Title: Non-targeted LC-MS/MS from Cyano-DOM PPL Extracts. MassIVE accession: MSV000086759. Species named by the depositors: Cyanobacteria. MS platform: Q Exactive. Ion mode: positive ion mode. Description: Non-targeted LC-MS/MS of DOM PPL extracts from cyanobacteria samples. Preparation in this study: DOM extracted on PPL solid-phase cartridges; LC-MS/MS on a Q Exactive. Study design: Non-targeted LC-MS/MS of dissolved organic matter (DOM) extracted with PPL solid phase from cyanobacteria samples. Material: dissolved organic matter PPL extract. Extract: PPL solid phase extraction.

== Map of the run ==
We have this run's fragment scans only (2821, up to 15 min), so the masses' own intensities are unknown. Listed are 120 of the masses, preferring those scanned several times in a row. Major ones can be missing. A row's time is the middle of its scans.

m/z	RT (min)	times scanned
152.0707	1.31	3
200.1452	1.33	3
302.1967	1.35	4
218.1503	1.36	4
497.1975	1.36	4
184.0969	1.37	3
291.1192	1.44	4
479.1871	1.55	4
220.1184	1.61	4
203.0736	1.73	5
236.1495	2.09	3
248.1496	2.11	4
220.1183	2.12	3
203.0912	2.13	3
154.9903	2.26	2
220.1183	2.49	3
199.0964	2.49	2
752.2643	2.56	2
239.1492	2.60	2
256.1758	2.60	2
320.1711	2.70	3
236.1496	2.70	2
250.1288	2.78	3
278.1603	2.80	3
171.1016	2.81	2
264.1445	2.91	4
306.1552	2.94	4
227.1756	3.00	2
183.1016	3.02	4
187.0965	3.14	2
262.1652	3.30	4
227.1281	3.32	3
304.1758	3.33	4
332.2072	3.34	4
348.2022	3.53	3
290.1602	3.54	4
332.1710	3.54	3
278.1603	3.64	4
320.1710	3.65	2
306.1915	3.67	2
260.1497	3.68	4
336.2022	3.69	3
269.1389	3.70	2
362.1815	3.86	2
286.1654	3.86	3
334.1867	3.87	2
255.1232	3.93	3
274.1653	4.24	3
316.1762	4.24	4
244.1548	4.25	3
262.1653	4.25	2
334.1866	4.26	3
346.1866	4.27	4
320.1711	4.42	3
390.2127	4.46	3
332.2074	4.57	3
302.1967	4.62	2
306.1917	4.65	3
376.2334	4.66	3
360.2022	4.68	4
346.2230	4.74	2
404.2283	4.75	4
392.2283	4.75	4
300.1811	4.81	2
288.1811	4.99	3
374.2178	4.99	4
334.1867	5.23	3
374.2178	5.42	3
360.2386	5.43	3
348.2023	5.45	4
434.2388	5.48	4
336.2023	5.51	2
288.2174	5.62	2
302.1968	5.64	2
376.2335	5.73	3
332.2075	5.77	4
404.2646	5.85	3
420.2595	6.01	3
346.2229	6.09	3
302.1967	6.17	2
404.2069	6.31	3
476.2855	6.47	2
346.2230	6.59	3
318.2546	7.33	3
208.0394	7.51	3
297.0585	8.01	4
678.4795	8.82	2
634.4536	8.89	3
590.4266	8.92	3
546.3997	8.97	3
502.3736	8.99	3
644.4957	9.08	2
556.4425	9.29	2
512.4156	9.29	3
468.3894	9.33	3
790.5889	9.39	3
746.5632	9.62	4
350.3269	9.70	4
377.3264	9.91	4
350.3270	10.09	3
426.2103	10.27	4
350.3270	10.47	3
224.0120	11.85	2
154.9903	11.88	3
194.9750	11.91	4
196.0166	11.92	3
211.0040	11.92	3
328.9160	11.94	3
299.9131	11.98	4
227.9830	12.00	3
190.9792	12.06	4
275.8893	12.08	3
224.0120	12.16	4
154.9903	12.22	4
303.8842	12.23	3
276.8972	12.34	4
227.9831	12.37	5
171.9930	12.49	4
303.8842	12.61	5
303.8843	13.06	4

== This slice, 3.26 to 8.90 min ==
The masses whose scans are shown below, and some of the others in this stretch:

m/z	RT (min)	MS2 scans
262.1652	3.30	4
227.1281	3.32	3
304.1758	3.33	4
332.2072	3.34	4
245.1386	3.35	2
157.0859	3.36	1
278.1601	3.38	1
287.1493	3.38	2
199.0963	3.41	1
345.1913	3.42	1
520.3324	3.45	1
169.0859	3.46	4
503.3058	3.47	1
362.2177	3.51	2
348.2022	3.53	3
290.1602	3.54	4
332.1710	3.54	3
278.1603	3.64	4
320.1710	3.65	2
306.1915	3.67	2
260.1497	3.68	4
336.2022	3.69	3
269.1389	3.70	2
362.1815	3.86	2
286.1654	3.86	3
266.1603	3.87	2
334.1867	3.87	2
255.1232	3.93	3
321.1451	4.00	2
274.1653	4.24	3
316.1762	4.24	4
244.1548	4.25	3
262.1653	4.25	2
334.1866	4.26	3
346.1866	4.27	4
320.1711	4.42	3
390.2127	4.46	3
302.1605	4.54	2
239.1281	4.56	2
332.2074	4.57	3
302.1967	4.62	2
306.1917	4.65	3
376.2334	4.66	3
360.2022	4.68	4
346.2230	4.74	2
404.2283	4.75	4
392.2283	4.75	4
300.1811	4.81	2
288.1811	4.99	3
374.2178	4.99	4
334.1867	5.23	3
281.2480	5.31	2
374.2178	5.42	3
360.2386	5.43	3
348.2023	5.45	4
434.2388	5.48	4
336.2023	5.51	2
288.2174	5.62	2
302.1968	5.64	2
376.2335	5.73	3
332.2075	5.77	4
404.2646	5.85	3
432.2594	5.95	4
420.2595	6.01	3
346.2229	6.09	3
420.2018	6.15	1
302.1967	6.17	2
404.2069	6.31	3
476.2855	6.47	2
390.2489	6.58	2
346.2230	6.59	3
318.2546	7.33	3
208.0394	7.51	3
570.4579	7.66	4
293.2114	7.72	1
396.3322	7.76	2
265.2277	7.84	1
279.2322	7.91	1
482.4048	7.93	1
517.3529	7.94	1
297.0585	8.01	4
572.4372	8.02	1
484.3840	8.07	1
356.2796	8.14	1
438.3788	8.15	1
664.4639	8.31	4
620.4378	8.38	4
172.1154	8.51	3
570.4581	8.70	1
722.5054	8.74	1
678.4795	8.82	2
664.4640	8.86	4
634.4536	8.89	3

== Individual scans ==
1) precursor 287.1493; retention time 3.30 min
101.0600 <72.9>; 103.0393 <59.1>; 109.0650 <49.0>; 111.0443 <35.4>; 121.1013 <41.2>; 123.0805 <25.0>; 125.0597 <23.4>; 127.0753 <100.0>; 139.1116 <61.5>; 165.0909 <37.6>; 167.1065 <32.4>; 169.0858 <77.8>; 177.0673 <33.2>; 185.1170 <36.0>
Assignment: Composition C14H23O6+; not identified further. Estimated probability 0.93.
Peak formulas, by exact mass:
101.0600: C5H9O2+ (loss of C9H14O4)
103.0393: C4H7O3+ (loss of C10H16O3)
109.0650: C7H9O+ (loss of C7H14O5)
111.0443: C6H7O2+ (loss of C8H16O4)
121.1013: C9H13+ (loss of C5H10O6)
125.0597: C7H9O2+ (loss of C7H14O4)
127.0753: C7H11O2+ (loss of C7H12O4)
139.1116: C9H15O+ (loss of C5H8O5)
165.0909: C10H13O2+ (loss of C4H10O4)
167.1065: C10H15O2+ (loss of C4H8O4)
169.0858: C9H13O3+ (loss of C5H10O3)
185.1170: C10H17O3+ (loss of C4H6O3)

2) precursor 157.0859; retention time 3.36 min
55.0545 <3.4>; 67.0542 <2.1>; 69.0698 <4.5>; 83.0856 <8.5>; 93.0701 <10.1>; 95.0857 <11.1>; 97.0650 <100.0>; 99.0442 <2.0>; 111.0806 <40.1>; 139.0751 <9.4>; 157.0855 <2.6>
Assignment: Composition C8H13O3+; not identified further. Estimated probability 1.00.
Peak formulas, by exact mass:
69.0698: C5H9+ (loss of C3H4O3)
83.0856: C6H11+ (loss of C2H2O3)
93.0701: C7H9+ (loss of CH2O2 + H2O)
95.0857: C7H11+ (loss of CH2O3)
97.0650: C6H9O+ (loss of C2H4O2)
111.0806: C7H11O+ (loss of CH2O2)
139.0751: C8H11O2+ (loss of H2O)
157.0855: C8H13O3+ (precursor)

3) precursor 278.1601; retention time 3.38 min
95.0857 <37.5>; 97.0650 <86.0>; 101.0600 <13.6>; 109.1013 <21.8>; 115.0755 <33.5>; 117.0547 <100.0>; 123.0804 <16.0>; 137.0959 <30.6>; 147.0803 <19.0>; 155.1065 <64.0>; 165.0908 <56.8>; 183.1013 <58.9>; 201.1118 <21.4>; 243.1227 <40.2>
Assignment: Ion C12H24NO6+, likely [M+NH4]+ of C12H20O6; structure open. Estimated probability 0.99.
Peak formulas, by exact mass:
95.0857: C7H11+ (loss of C5H13NO6)
97.0650: C6H9O+ (loss of C6H15NO5)
101.0600: C5H9O2+ (loss of C7H15NO4)
109.1013: C8H13+ (loss of C4H11NO6)
115.0755: C6H11O2+ (loss of C6H13NO4)
117.0547: C5H9O3+ (loss of C7H15NO3)
137.0959: C9H13O+
147.0803: C10H11O+
155.1065: C9H15O2+ (loss of C3H9NO4)
165.0908: C10H13O2+
183.1013: C10H15O3+
201.1118: C10H17O4+ (loss of C2H7NO2)
243.1227: C12H19O5+ (loss of H2O + NH3)

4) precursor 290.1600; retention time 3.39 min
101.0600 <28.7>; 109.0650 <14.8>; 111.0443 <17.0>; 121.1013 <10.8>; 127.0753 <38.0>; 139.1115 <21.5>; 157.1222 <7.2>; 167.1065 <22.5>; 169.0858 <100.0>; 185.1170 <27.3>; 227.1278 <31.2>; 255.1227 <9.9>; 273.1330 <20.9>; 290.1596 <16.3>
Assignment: Ion C13H24NO6+, likely [M+NH4]+ of C13H20O6; structure open. Estimated probability 0.92.
Peak formulas, by exact mass:
101.0600: C5H9O2+ (loss of C8H15NO4)
109.0650: C7H9O+ (loss of C6H15NO5)
111.0443: C6H7O2+ (loss of C7H17NO4)
121.1013: C9H13+ (loss of C4H11NO6)
127.0753: C7H11O2+ (loss of C6H13NO4)
139.1115: C9H15O+ (loss of C4H9NO5)
157.1222: C9H17O2+ (loss of C4H7NO4)
167.1065: C10H15O2+ (loss of C3H9NO4)
169.0858: C9H13O3+ (loss of C4H11NO3)
185.1170: C10H17O3+ (loss of C3H7NO3)
227.1278: C12H19O4+ (loss of CH5NO2)
255.1227: C13H19O5+ (loss of H2O + NH3)
273.1330: C13H21O6+ (loss of NH3)
290.1596: C13H24NO6+ (precursor)
Possible structures for C13H20O6 [M+NH4]+ (probability):
6,8-dioxotridecanedioic acid, O=C(O)CCCCC(=O)CC(=O)CCCCC(=O)O 0.05
CCC1CC(=O)OC(C)CC(=O)OC(C)CC(=O)O1 0.03
CC(C)(CC(=O)CC(=O)CC(C)(C)C(=O)O)C(=O)O (in silico) 0.03
none of these 0.89

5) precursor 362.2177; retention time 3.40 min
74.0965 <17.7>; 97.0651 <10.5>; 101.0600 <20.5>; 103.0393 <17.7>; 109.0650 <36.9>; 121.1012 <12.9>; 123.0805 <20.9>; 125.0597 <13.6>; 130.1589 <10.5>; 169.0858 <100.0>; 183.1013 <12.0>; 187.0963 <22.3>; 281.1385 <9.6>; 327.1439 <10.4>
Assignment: Ion C17H32NO7+, likely [M+NH4]+ of C17H28O7; structure open. Estimated probability 0.77.
Peak formulas, by exact mass:
97.0651: C6H9O+
101.0600: C5H9O2+
103.0393: C4H7O3+
109.0650: C7H9O+
121.1012: C9H13+
125.0597: C7H9O2+
169.0858: C9H13O3+ (loss of C8H19NO4)
183.1013: C10H15O3+ (loss of C7H17NO4)
187.0963: C9H15O4+ (loss of C8H17NO3)
281.1385: C15H21O5+

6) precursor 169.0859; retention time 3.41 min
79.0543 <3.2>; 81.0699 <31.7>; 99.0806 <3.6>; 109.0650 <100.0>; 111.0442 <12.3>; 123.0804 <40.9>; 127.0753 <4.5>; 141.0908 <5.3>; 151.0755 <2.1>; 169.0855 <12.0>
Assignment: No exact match. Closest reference: Vanylglycol, COc1cc(C(O)CO)ccc1O ([M+H-H2O]+ 167.0703), shifted by +2.0157 (+H2). (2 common, 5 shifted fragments) That gives C9H13O3+. The scaffold is a hypothesis.
Peak formulas, by exact mass:
79.0543: C6H7+ (loss of C3H6O3)
81.0699: C6H9+ (loss of C3H4O3)
109.0650: C7H9O+ (loss of C2H4O2)
111.0442: C6H7O2+ (loss of C3H6O)
127.0753: C7H11O2+ (loss of C2H2O)
151.0755: C9H11O2+ (loss of H2O)
169.0855: C9H13O3+ (precursor)

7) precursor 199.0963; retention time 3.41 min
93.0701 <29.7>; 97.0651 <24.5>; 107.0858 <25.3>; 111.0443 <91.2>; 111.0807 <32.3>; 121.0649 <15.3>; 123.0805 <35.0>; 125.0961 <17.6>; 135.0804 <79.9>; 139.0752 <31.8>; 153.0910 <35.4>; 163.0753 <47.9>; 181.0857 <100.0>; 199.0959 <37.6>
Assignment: Composition C10H15O4+; not identified further. Estimated probability 1.00.
Peak formulas, by exact mass:
93.0701: C7H9+ (loss of C3H6O4)
97.0651: C6H9O+ (loss of C4H6O3)
107.0858: C8H11+ (loss of C2H4O4)
111.0443: C6H7O2+ (loss of C4H8O2)
111.0807: C7H11O+ (loss of C3H4O3)
121.0649: C8H9O+ (loss of C2H6O3)
125.0961: C8H13O+ (loss of C2H2O3)
135.0804: C9H11O+ (loss of CH2O2 + H2O)
139.0752: C8H11O2+ (loss of C2H4O2)
153.0910: C9H13O2+ (loss of CH2O2)
163.0753: C10H11O2+ (loss of 2 H2O)
181.0857: C10H13O3+ (loss of H2O)
199.0959: C10H15O4+ (precursor)

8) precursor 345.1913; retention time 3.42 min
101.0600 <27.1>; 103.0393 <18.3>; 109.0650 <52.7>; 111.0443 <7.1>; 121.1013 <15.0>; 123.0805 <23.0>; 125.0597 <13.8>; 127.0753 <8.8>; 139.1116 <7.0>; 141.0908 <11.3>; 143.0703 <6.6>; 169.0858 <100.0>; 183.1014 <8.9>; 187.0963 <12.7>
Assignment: Ion C17H29O7+, likely [M+H]+ of C17H28O7; structure open. Estimated probability 0.88.
Peak formulas, by exact mass:
101.0600: C5H9O2+
103.0393: C4H7O3+
109.0650: C7H9O+
111.0443: C6H7O2+
121.1013: C9H13+
125.0597: C7H9O2+
127.0753: C7H11O2+
139.1116: C9H15O+
141.0908: C8H13O2+
143.0703: C7H11O3+
169.0858: C9H13O3+ (loss of C8H16O4)
183.1014: C10H15O3+ (loss of C7H14O4)
187.0963: C9H15O4+ (loss of C8H14O3)

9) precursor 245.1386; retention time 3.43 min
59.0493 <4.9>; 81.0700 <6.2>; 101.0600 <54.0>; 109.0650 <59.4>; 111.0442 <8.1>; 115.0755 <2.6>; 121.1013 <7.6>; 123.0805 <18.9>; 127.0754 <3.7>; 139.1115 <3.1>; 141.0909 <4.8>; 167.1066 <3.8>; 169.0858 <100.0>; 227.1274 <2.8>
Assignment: Composition C12H21O5+; not identified further. Estimated probability 0.98.
Peak formulas, by exact mass:
59.0493: C3H7O+ (loss of C9H14O4)
81.0700: C6H9+ (loss of C6H12O5)
101.0600: C5H9O2+ (loss of C7H12O3)
109.0650: C7H9O+ (loss of C5H12O4)
111.0442: C6H7O2+ (loss of C6H14O3)
121.1013: C9H13+ (loss of C3H8O5)
141.0909: C8H13O2+ (loss of C4H8O3)
169.0858: C9H13O3+ (loss of C3H8O2)

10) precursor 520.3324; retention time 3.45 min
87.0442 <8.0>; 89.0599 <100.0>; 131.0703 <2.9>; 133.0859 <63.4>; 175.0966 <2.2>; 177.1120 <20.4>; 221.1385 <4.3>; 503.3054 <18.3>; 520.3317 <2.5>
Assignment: Level 2: undecaethylene glycol | C22H46O12 | [M+NH4]+ | OCCOCCOCCOCCOCCOCCOCCOCCOCCOCCOCCO.
Peak formulas, by exact mass:
87.0442: C4H7O2+
89.0599: C4H9O2+ from *CCOCCO
131.0703: C6H11O3+
133.0859: C6H13O3+ from *CCOCCOCCO
175.0966: C8H15O4+
177.1120: C8H17O4+ from *CCOCCOCCOCCO
221.1385: C10H21O5+ from *CCOCCOCCOCCOCCO
503.3054: C22H47O12+ (loss of NH3)
520.3317: C22H50NO12+ (precursor)

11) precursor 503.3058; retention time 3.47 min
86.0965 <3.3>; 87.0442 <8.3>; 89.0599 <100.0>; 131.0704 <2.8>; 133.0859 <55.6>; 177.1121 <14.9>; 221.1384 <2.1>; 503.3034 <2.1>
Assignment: Comes out with scan 10, and the two masses fit one molecule, C22H46O12, as [M+NH4]+ there and [M+H]+ here. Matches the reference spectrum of undecaethylene glycol. Formula C22H46O12, ion [M+H]+, structure OCCOCCOCCOCCOCCOCCOCCOCCOCCOCCOCCO.
Peak formulas, by exact mass:
87.0442: C4H7O2+
89.0599: C4H9O2+ from *CCOCCO
131.0704: C6H11O3+
133.0859: C6H13O3+ from *CCOCCOCCO
177.1121: C8H17O4+ from *CCOCCOCCOCCO
221.1384: C10H21O5+ from *CCOCCOCCOCCOCCO
503.3034: C22H47O12+ (precursor)

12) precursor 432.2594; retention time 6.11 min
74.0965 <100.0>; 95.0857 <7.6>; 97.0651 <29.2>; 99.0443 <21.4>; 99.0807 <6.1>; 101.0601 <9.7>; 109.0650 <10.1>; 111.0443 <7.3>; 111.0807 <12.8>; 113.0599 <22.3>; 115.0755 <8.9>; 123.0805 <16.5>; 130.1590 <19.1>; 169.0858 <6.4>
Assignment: Tentative composition C21H38NO8+. Estimated probability 0.89.
Peak formulas, by exact mass:
95.0857: C7H11+
97.0651: C6H9O+
99.0443: C5H7O2+
99.0807: C6H11O+
101.0601: C5H9O2+
109.0650: C7H9O+
111.0443: C6H7O2+
111.0807: C7H11O+
113.0599: C6H9O2+
115.0755: C6H11O2+
169.0858: C9H13O3+

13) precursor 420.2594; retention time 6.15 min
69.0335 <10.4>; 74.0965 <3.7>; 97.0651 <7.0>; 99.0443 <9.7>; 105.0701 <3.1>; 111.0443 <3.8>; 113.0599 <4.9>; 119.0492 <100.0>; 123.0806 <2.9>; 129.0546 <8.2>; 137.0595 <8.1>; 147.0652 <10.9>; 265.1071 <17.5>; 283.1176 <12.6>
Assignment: Ion C20H38NO8+, likely [M+NH4]+ of C20H34O8; structure open. A better scan would help confirm this. Estimated probability 0.80.
Peak formulas, by exact mass:
69.0335: C4H5O+
97.0651: C6H9O+
99.0443: C5H7O2+
113.0599: C6H9O2+
119.0492: C8H7O+
129.0546: C6H9O3+
137.0595: C8H9O2+
147.0652: C6H11O4+

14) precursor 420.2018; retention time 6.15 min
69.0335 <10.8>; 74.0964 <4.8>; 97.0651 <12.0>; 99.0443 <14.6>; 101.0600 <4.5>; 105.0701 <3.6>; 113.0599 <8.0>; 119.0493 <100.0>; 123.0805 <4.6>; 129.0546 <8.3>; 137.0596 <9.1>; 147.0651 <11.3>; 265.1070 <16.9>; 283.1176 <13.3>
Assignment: Ion C22H30NO7+, likely [M+NH4]+ of C22H26O7; structure open. Estimated probability 0.84.
Peak formulas, by exact mass:
69.0335: C4H5O+
97.0651: C6H9O+
99.0443: C5H7O2+
101.0600: C5H9O2+
113.0599: C6H9O2+
119.0493: C8H7O+
129.0546: C6H9O3+
137.0596: C8H9O2+
147.0651: C6H11O4+
265.1070: C14H17O5+ (loss of C8H13NO2)
283.1176: C14H19O6+ (loss of C8H11NO)

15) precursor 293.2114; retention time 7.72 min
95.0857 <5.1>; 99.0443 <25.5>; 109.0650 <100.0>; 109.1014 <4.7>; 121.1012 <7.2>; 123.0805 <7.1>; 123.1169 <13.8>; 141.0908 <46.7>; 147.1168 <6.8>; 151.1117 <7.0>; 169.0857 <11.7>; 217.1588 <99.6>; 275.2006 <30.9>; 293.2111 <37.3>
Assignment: Composition C18H29O3+; not identified further. Estimated probability 0.99.
Peak formulas, by exact mass:
95.0857: C7H11+ (loss of C11H18O3)
99.0443: C5H7O2+ (loss of C13H22O)
109.0650: C7H9O+ (loss of C11H20O2)
109.1014: C8H13+ (loss of C10H16O3)
121.1012: C9H13+ (loss of C9H16O3)
123.1169: C9H15+ (loss of C9H14O3)
141.0908: C8H13O2+ (loss of C10H16O)
147.1168: C11H15+ (loss of C7H14O3)
151.1117: C10H15O+ (loss of C8H14O2)
169.0857: C9H13O3+ (loss of C9H16)
217.1588: C15H21O+ (loss of C3H8O2)
275.2006: C18H27O2+ (loss of H2O)
293.2111: C18H29O3+ (precursor)

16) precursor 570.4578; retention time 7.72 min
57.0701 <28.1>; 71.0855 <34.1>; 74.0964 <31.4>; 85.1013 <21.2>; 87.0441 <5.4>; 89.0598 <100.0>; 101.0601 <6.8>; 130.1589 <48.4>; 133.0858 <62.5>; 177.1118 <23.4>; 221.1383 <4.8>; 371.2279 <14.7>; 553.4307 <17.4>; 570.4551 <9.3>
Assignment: Composition C29H64NO9+; not identified further. Estimated probability 1.00.
Peak formulas, by exact mass:
57.0701: C4H9+
71.0855: C5H11+
85.1013: C6H13+
87.0441: C4H7O2+
89.0598: C4H9O2+
101.0601: C5H9O2+
133.0858: C6H13O3+
177.1118: C8H17O4+
221.1383: C10H21O5+
371.2279: C16H35O9+ (loss of C13H29N)
553.4307: C29H61O9+ (loss of NH3)
570.4551: C29H64NO9+ (precursor)

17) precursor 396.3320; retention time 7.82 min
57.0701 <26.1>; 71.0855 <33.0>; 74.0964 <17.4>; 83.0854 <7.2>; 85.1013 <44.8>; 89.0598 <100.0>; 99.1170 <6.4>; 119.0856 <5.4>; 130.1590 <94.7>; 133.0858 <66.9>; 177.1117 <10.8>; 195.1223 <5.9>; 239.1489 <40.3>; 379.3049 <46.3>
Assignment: Composition C20H46NO6+; not identified further. Estimated probability 1.00.
Peak formulas, by exact mass:
57.0701: C4H9+
71.0855: C5H11+
83.0854: C6H11+
85.1013: C6H13+
89.0598: C4H9O2+
99.1170: C7H15+
119.0856: C9H11+
133.0858: C6H13O3+
177.1117: C8H17O4+
195.1223: C8H19O5+
239.1489: C10H23O6+ (loss of C10H23N)
379.3049: C20H43O6+ (loss of NH3)

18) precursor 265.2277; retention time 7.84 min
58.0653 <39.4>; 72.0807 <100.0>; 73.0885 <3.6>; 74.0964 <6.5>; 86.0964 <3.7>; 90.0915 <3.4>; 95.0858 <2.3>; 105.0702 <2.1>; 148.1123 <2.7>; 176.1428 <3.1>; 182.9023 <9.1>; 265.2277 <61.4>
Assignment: Composition C16H29N2O+; not identified further. Estimated probability 0.92.
Peak formulas, by exact mass:
58.0653: C3H8N+
72.0807: C4H10N+ (loss of C12H19NO)
74.0964: C4H12N+ (loss of C12H17NO)
265.2277: C16H29N2O+ (precursor)

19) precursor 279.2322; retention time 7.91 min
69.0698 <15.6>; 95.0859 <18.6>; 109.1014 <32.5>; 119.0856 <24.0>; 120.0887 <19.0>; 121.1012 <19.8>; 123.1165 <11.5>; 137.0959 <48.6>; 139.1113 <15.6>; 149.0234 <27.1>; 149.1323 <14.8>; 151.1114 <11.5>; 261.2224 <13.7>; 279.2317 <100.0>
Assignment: Composition C18H31O2+; not identified further. Estimated probability 0.99.
Peak formulas, by exact mass:
69.0698: C5H9+
95.0859: C7H11+ (loss of C11H20O2)
109.1014: C8H13+ (loss of C10H18O2)
119.0856: C9H11+ (loss of C9H20O2)
121.1012: C9H13+ (loss of C9H18O2)
123.1165: C9H15+ (loss of C9H16O2)
137.0959: C9H13O+ (loss of C9H18O)
139.1113: C9H15O+ (loss of C9H16O)
149.1323: C11H17+ (loss of C7H14O2)
151.1114: C10H15O+ (loss of C8H16O)
261.2224: C18H29O+ (loss of H2O)
279.2317: C18H31O2+ (precursor)

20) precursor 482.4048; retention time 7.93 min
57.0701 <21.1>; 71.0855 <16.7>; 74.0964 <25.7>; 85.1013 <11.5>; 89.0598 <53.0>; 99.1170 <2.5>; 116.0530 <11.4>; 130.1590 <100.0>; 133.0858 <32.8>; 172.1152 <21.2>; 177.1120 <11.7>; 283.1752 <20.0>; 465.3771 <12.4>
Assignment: Composition C25H56NO7+; not identified further. Estimated probability 0.97.
Peak formulas, by exact mass:
57.0701: C4H9+
71.0855: C5H11+
85.1013: C6H13+
283.1752: C12H27O7+ (loss of C13H29N)
465.3771: C25H53O7+ (loss of NH3)

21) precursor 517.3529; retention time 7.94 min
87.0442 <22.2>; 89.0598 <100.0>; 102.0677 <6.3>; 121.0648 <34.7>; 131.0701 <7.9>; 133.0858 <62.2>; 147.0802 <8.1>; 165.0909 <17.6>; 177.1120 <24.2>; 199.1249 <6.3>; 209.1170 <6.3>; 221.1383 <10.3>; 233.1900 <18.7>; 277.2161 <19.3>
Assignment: Ion C31H49O6+, likely [M+H]+ of C31H48O6; structure open. Estimated probability 0.76.
Peak formulas, by exact mass:
87.0442: C4H7O2+
121.0648: C8H9O+
131.0701: C6H11O3+
147.0802: C10H11O+
165.0909: C10H13O2+
209.1170: C12H17O3+
233.1900: C16H25O+
277.2161: C18H29O2+

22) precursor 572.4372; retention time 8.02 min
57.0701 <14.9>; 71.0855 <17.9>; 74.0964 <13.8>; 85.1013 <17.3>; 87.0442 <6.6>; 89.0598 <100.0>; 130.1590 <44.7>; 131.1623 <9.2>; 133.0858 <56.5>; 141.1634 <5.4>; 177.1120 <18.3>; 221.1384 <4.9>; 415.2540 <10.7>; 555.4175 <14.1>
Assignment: Composition C28H62NO10+; not identified further. Estimated probability 1.00.
Peak formulas, by exact mass:
57.0701: C4H9+
71.0855: C5H11+
85.1013: C6H13+
87.0442: C4H7O2+
89.0598: C4H9O2+
133.0858: C6H13O3+
141.1634: C10H21+
177.1120: C8H17O4+
221.1384: C10H21O5+
415.2540: C18H39O10+ (loss of C10H23N)

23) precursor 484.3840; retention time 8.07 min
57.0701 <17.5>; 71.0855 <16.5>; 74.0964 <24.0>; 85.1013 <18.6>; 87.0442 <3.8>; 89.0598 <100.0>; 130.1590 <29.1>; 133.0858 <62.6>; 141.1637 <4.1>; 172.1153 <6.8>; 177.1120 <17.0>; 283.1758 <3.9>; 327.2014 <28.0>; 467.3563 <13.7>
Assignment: Composition C24H54NO8+; not identified further. Estimated probability 1.00.
Peak formulas, by exact mass:
57.0701: C4H9+
71.0855: C5H11+
85.1013: C6H13+
89.0598: C4H9O2+
133.0858: C6H13O3+
141.1637: C10H21+
177.1120: C8H17O4+
327.2014: C14H31O8+ (loss of C10H23N)
467.3563: C24H51O8+ (loss of NH3)

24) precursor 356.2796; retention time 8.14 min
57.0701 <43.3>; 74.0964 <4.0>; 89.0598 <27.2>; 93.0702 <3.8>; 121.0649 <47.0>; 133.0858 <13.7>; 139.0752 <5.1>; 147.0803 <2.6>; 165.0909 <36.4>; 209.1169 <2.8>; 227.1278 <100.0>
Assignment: Composition C20H38NO4+; not identified further. Estimated probability 1.00.
Peak formulas, by exact mass:
57.0701: C4H9+
121.0649: C8H9O+
139.0752: C8H11O2+
165.0909: C10H13O2+
227.1278: C12H19O4+ (loss of C8H19N)

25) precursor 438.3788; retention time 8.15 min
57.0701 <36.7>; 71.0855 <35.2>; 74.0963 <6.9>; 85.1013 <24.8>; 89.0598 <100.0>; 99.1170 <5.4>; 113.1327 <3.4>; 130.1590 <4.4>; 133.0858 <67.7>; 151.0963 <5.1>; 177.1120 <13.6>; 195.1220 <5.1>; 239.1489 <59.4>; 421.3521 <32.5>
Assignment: Ion C23H52NO6+, likely [M+NH4]+ of C23H48O6; structure open. Estimated probability 0.99. Likely class: Organooxygen compounds.
Peak formulas, by exact mass:
57.0701: C4H9+
71.0855: C5H11+
85.1013: C6H13+
99.1170: C7H15+
151.0963: C6H15O4+
195.1220: C8H19O5+
239.1489: C10H23O6+ (loss of C13H29N)
421.3521: C23H49O6+ (loss of NH3)

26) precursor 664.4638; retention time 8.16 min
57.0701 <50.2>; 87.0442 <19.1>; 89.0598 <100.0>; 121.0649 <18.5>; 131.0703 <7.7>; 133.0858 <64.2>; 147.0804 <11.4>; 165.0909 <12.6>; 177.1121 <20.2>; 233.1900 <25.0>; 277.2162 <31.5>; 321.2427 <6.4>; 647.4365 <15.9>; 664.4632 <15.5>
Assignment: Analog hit: Nonoxynol-9 | CCCCCCCCCc1ccc(OCCOCCOCCOCCOCCOCCOCCOCCOCCO)cc1 | [M+NH4]+ | delta +30.0106 | +CH2O. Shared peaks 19, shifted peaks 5. So [M+NH4]+ of C34H62O11. The formula is firmer than the structure.
Peak formulas, by exact mass:
57.0701: C4H9+
87.0442: C4H7O2+
89.0598: C4H9O2+
121.0649: C8H9O+
131.0703: C6H11O3+
133.0858: C6H13O3+
147.0804: C10H11O+
165.0909: C10H13O2+
177.1121: C8H17O4+
277.2162: C18H29O2+
321.2427: C20H33O3+
647.4365: C34H63O11+ (loss of NH3)
664.4632: C34H66NO11+ (precursor)

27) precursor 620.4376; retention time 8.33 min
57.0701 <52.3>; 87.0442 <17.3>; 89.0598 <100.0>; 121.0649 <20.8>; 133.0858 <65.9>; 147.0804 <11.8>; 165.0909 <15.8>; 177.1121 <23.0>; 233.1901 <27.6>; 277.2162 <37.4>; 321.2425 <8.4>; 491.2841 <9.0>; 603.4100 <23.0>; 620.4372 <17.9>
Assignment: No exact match. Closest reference: Nonoxynol-9, CCCCCCCCCc1ccc(OCCOCCOCCOCCOCCOCCOCCOCCOCCO)cc1 ([M+NH4]+ 634.4525), shifted by -14.0157 (-CH2). (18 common, 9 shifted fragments) Likely C32H58O10, observed as [M+NH4]+. Reads as one CH2 fewer (demethylated form or lower homolog).
Peak formulas, by exact mass:
57.0701: C4H9+
87.0442: C4H7O2+
89.0598: C4H9O2+
121.0649: C8H9O+
133.0858: C6H13O3+
147.0804: C10H11O+
165.0909: C10H13O2+
177.1121: C8H17O4+
233.1901: C16H25O+
277.2162: C18H29O2+
321.2425: C20H33O3+
491.2841: C24H43O10+ (loss of C8H19N)
603.4100: C32H59O10+ (loss of NH3)
620.4372: C32H62NO10+ (precursor)

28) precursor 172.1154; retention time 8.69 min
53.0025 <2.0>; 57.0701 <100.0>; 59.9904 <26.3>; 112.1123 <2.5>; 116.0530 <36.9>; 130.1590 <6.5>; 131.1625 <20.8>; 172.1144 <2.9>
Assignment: Ion C9H18NS+, likely [M+H]+ of C9H17NS; structure open. Estimated probability 0.97.
Peak formulas, by exact mass:
57.0701: C4H9+ (loss of C5H9NS)
59.9904: CH2NS+ (loss of C8H16)
116.0530: C5H10NS+ (loss of C4H8)
172.1144: C9H18NS+ (precursor)
Possible structures for C9H17NS [M+H]+ (probability):
1-isothiocyanato-2,4,4-trimethylpentane, CC(CN=C=S)CC(C)(C)C 0.14
CC(C)CCCCCN=C=S (in silico) 0.07
1-isothiocyanatooctane, CCCCCCCCN=C=S 0.05
none of these 0.74

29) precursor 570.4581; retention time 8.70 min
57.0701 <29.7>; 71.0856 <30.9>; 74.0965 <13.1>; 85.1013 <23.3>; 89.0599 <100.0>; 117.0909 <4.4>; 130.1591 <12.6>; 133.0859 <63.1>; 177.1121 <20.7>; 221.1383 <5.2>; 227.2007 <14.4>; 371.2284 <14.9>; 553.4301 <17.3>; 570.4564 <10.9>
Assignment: Composition C29H64NO9+; not identified further. Estimated probability 1.00.
Peak formulas, by exact mass:
57.0701: C4H9+
71.0856: C5H11+
85.1013: C6H13+
89.0599: C4H9O2+
117.0909: C6H13O2+
133.0859: C6H13O3+
177.1121: C8H17O4+
221.1383: C10H21O5+
227.2007: C14H27O2+
371.2284: C16H35O9+ (loss of C13H29N)
553.4301: C29H61O9+ (loss of NH3)
570.4564: C29H64NO9+ (precursor)

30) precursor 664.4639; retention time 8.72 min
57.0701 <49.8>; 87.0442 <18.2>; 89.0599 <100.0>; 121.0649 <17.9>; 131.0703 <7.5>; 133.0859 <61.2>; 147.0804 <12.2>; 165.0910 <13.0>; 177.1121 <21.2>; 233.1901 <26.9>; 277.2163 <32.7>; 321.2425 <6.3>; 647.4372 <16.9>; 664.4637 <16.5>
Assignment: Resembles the [M+NH4]+ spectrum of Nonoxynol-9 (CCCCCCCCCc1ccc(OCCOCCOCCOCCOCCOCCOCCOCCOCCO)cc1, m/z 634.4525); the precursor differs by +CH2O. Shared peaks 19, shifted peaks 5. Formula C34H62O11, [M+NH4]+. The scaffold is a hypothesis.
Peak formulas, by exact mass:
57.0701: C4H9+
87.0442: C4H7O2+
89.0599: C4H9O2+
121.0649: C8H9O+
131.0703: C6H11O3+
133.0859: C6H13O3+
147.0804: C10H11O+
165.0910: C10H13O2+
177.1121: C8H17O4+
277.2163: C18H29O2+
321.2425: C20H33O3+
647.4372: C34H63O11+ (loss of NH3)
664.4637: C34H66NO11+ (precursor)

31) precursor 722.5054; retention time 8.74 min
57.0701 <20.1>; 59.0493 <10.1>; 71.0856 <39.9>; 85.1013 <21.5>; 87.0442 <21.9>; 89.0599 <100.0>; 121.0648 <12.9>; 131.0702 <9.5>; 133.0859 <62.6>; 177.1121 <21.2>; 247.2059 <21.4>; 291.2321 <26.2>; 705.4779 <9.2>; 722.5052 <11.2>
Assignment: Composition C37H72NO12+; not identified further. Estimated probability 0.98.
Peak formulas, by exact mass:
57.0701: C4H9+
59.0493: C3H7O+
71.0856: C5H11+
85.1013: C6H13+
87.0442: C4H7O2+
89.0599: C4H9O2+
121.0648: C8H9O+
131.0702: C6H11O3+
133.0859: C6H13O3+
177.1121: C8H17O4+
247.2059: C17H27O+
291.2321: C19H31O2+
705.4779: C37H69O12+ (loss of NH3)
722.5052: C37H72NO12+ (precursor)

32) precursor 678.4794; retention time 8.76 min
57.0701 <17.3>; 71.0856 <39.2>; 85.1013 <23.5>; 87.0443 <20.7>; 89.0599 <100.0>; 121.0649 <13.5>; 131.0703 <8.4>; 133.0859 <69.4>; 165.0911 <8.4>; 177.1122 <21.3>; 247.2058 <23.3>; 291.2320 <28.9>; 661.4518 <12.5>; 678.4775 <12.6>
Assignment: Composition C35H68NO11+; not identified further. Estimated probability 0.99.
Peak formulas, by exact mass:
57.0701: C4H9+
71.0856: C5H11+
85.1013: C6H13+
87.0443: C4H7O2+
89.0599: C4H9O2+
121.0649: C8H9O+
131.0703: C6H11O3+
133.0859: C6H13O3+
165.0911: C10H13O2+
177.1122: C8H17O4+
247.2058: C17H27O+
291.2320: C19H31O2+
661.4518: C35H65O11+ (loss of NH3)
678.4775: C35H68NO11+ (precursor)

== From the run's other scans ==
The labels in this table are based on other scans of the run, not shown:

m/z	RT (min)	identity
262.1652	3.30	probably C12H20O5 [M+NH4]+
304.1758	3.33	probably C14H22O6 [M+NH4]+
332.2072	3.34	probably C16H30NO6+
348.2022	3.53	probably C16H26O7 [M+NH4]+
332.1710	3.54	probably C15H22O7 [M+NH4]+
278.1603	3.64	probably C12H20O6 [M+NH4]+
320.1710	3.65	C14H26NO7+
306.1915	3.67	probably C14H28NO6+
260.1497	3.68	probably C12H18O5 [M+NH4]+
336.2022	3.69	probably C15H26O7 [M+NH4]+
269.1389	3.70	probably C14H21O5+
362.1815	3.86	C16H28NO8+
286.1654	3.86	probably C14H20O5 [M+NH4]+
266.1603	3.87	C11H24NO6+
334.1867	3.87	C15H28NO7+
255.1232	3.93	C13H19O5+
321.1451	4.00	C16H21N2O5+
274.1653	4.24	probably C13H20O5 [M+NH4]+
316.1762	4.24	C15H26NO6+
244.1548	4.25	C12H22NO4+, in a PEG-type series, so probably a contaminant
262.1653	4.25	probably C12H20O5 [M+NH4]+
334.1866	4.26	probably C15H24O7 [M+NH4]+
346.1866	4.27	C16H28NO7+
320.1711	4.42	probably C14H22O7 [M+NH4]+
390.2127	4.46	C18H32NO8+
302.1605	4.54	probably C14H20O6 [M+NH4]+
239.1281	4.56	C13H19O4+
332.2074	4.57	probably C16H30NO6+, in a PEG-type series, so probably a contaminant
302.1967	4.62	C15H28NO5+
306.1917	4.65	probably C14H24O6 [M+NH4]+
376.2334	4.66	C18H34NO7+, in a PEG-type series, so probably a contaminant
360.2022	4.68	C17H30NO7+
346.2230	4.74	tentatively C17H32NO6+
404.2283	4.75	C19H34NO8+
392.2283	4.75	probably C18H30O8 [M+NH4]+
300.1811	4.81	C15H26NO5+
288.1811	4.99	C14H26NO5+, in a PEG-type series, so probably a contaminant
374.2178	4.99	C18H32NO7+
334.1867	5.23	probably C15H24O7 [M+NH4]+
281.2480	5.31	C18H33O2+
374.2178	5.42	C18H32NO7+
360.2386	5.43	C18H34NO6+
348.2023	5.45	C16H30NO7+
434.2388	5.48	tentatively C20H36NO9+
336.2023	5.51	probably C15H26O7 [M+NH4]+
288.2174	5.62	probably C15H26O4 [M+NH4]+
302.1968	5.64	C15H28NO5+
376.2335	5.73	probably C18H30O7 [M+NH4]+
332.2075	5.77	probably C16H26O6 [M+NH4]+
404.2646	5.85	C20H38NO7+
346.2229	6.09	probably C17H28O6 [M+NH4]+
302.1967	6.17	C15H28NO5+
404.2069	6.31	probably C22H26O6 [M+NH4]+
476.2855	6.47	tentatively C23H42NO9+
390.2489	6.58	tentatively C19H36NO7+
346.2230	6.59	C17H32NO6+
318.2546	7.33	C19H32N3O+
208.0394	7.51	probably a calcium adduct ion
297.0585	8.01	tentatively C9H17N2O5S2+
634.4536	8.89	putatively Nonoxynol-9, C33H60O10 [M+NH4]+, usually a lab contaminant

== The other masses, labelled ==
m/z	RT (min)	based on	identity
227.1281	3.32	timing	probably [M+H-H2O]+ of the molecule that gives 262.1652 (C12H20O5)
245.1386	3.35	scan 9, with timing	probably [M+H]+ of the molecule that gives 262.1652 (C12H20O5)
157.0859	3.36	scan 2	C8H13O3+
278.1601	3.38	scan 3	probably C12H20O6 [M+NH4]+
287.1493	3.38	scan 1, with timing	probably [M+H]+ of the molecule that gives 304.1758 (C14H22O6)
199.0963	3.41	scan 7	C10H15O4+
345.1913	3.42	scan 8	probably C17H28O7 [M+H]+
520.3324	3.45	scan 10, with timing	probably [M+NH4]+ of the molecule that gives 503.3058 (putatively undecaethylene glycol), usually a lab contaminant
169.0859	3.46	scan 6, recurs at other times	C9H13O3+ (perhaps background, or a peak's tail)
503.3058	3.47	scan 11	putatively undecaethylene glycol, C22H46O12 [M+H]+, usually a lab contaminant
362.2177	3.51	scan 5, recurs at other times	probably C17H28O7 [M+NH4]+ (perhaps background, or a peak's tail)
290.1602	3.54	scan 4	probably C13H20O6 [M+NH4]+
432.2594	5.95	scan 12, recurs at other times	tentatively C21H38NO8+ (perhaps background, or a peak's tail)
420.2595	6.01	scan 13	probably C20H34O8 [M+NH4]+
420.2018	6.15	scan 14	probably C22H26O7 [M+NH4]+
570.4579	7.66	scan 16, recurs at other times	C29H64NO9+ (perhaps background, or a peak's tail)
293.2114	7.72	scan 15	C18H29O3+
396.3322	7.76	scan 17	C20H46NO6+
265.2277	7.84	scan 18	C16H29N2O+
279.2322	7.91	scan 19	C18H31O2+
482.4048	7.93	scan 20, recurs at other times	C25H56NO7+ (perhaps background, or a peak's tail)
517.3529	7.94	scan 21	probably C31H48O6 [M+H]+, in a PEG-type series, so probably a contaminant
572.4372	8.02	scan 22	C28H62NO10+
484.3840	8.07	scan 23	C24H54NO8+
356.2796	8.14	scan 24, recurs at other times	C20H38NO4+ (perhaps background, or a peak's tail)
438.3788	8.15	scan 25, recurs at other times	probably C23H48O6 [M+NH4]+ (perhaps background, or a peak's tail)
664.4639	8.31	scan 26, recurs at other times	probably C34H62O11 [M+NH4]+ (perhaps background, or a peak's tail)
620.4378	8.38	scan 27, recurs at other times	probably C32H58O10 [M+NH4]+ (perhaps background, or a peak's tail)
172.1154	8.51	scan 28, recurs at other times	probably C9H17NS [M+H]+ (perhaps background, or a peak's tail)
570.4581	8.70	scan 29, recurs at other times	C29H64NO9+ (perhaps background, or a peak's tail)
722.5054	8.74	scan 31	C37H72NO12+, in a PEG-type series, so probably a contaminant
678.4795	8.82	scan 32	C35H68NO11+, in a PEG-type series, so probably a contaminant
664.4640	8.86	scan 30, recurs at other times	probably C34H62O11 [M+NH4]+ (perhaps background, or a peak's tail)

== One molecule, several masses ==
- At 3.30 min, 3 masses probably come from one molecule, C12H20O5: 262.1652 [M+NH4]+, 245.1386 [M+H]+ and 227.1281 [M+H-H2O]+.
- At 3.33 min, 2 masses probably come from one molecule, C14H22O6: 304.1758 [M+NH4]+ and 287.1493 [M+H]+.
- At 3.47 min, 2 masses probably come from one molecule, putatively undecaethylene glycol (C22H46O12), usually a lab contaminant: 503.3058 [M+H]+ and 520.3324 [M+NH4]+.